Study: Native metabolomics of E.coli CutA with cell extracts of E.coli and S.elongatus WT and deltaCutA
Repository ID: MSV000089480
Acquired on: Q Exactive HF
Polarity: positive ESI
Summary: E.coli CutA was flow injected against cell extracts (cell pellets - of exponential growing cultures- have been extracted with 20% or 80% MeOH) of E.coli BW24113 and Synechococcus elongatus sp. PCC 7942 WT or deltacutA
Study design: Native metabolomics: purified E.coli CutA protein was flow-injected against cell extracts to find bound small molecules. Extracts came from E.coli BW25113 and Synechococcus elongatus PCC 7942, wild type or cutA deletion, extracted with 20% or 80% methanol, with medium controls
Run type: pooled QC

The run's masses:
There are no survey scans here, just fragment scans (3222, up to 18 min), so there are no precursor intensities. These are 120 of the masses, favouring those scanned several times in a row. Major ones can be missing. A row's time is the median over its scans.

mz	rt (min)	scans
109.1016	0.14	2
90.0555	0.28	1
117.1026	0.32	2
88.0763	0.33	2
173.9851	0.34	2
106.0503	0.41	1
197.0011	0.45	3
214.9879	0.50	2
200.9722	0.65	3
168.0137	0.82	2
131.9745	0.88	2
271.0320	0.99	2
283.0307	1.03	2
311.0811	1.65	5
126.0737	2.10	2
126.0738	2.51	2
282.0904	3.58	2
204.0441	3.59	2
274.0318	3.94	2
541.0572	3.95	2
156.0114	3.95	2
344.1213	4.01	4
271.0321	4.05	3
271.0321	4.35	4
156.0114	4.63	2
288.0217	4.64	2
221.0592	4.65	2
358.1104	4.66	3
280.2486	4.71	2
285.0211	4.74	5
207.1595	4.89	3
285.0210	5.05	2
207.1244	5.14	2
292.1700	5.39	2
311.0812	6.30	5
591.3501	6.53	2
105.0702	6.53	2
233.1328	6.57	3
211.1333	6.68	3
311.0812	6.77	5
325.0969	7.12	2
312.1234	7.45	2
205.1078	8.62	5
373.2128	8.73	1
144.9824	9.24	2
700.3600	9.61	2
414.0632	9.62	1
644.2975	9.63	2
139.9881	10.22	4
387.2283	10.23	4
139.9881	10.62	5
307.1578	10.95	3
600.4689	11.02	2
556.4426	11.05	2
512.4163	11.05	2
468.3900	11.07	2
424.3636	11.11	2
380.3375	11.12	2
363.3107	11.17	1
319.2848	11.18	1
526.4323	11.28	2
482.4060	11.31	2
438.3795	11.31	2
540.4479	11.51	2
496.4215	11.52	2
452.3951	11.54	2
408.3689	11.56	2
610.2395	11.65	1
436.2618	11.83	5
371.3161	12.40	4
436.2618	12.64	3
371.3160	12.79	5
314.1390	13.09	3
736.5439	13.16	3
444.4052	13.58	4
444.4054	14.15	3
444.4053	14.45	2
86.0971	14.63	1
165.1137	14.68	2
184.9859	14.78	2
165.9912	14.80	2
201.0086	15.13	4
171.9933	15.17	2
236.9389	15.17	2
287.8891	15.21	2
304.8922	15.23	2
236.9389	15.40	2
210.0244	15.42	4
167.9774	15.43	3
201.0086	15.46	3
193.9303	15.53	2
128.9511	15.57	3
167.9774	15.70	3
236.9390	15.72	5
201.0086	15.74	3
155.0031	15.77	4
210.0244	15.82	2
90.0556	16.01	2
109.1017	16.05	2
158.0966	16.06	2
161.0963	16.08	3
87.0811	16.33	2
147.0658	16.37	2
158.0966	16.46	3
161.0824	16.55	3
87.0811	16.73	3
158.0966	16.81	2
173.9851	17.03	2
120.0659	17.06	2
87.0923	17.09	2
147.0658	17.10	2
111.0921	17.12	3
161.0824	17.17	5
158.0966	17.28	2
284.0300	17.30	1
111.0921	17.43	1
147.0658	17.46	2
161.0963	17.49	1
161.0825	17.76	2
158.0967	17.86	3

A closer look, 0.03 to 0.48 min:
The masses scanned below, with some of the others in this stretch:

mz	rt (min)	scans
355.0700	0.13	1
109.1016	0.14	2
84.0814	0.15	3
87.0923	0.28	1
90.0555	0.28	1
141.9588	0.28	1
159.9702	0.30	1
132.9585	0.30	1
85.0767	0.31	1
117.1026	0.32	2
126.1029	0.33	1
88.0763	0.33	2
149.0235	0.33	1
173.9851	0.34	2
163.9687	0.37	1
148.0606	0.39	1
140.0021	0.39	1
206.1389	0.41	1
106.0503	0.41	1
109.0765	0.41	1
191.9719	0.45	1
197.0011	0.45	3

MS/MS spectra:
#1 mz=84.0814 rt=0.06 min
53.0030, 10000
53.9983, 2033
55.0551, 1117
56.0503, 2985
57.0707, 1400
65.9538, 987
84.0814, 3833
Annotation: C5H10N+; most likely C5H9N as [M+H]+. No structure assigned.

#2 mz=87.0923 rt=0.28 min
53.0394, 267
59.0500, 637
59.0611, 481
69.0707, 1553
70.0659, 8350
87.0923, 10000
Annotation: C4H11N2+; most likely C4H10N2 as [M+H]+. No structure assigned.
Assigned peaks: 59.0611 = C2H7N2+; 70.0659 = C4H8N+; 87.0923 = precursor
Structure candidates for C4H10N2 [M+H]+, most likely first: 3-methylcyclopropane-1,2-diamine, CC1C(N)C1N (6%); 2-methylpropanimidamide, CC(C)C(=N)N (3%); 1-Aminopyrrolidine, NN1CCCC1 (3%); not listed (88%)

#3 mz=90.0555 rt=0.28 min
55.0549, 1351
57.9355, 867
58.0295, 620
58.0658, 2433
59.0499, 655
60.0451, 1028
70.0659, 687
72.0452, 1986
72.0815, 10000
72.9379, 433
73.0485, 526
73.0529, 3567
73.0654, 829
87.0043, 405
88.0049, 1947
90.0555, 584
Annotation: Precursor loses H2O to 72.0452, CH2O to 60.0451.

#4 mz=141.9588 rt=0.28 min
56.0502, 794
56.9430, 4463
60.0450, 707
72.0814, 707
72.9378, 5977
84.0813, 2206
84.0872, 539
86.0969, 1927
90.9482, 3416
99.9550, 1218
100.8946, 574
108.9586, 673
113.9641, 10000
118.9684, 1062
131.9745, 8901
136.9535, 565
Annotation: Likely inorganic or metal-containing ion.

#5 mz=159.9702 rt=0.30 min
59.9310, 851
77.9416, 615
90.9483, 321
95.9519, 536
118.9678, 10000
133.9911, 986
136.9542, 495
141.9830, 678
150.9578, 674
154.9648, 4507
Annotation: Likely inorganic or metal-containing ion.

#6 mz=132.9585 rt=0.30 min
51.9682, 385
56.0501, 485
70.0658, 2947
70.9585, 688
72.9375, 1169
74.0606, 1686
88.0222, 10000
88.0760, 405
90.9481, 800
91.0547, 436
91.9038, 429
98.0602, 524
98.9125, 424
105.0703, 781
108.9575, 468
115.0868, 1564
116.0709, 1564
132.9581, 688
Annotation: Precursor loses C2H4O2 to 72.9375.

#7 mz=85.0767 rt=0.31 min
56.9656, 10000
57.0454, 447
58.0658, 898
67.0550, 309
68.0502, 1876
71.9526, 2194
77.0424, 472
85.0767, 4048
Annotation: Precursor loses NH3 to 68.0502.

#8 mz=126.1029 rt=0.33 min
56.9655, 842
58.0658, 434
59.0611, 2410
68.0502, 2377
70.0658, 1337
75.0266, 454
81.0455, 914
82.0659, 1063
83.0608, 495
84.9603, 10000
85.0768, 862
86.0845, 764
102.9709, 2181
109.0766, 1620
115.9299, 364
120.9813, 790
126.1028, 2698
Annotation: C6H12N3+; most likely C6H11N3 as [M+H]+. No structure assigned. Some main peaks are unassigned, so the spectrum may be mixed.

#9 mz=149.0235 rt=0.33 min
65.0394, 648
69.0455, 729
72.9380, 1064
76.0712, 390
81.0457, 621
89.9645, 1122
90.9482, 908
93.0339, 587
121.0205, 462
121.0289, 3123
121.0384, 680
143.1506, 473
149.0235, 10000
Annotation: Ion formula C8H5O3+; adduct and structure open.

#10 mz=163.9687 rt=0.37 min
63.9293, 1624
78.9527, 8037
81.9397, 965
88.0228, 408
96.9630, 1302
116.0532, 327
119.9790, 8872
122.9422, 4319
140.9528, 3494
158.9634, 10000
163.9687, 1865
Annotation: Likely inorganic or metal-containing ion.

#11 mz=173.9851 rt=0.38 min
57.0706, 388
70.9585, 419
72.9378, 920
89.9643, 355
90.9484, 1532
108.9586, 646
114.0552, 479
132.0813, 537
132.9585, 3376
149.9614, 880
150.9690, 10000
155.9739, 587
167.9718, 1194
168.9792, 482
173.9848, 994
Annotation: Likely inorganic or metal-containing ion.

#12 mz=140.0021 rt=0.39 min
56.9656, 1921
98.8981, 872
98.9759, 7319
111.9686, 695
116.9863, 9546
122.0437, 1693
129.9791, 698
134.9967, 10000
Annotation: Likely inorganic or metal-containing ion.

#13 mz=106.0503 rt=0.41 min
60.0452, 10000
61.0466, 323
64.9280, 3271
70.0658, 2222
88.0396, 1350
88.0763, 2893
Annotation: Precursor loses H2O to 88.0396, CH2O2 to 60.0452.

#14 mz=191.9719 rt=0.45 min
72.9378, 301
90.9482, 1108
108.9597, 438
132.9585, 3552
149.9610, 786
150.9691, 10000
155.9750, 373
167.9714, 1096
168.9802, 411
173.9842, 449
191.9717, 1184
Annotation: Likely inorganic or metal-containing ion.

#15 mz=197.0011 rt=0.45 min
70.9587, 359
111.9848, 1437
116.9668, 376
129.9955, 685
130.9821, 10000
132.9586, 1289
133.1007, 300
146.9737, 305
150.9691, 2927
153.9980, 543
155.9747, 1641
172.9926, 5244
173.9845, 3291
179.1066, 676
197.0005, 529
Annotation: Likely inorganic or metal-containing ion.

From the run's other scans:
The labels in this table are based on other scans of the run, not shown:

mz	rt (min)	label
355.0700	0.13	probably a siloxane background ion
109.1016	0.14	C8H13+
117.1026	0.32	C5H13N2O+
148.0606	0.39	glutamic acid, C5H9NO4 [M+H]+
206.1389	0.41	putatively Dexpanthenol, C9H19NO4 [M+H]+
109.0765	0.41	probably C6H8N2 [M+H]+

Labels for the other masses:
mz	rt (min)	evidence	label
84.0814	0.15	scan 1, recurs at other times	probably C5H9N [M+H]+ (perhaps background, or a peak's tail)
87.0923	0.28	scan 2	probably C4H10N2 [M+H]+
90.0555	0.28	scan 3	no label
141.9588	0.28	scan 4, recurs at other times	probably an inorganic or metal-containing ion (perhaps background, or a peak's tail)
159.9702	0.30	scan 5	probably an inorganic or metal-containing ion
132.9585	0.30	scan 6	no label
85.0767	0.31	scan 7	no label
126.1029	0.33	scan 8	probably C6H11N3 [M+H]+ (the spectrum may be mixed)
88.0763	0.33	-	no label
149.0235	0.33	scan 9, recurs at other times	probably C8H5O3+ (perhaps background, or a peak's tail)
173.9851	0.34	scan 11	probably an inorganic or metal-containing ion
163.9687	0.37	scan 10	probably an inorganic or metal-containing ion
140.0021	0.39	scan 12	probably an inorganic or metal-containing ion
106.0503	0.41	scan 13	no label
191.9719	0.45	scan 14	probably an inorganic or metal-containing ion
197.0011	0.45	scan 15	probably an inorganic or metal-containing ion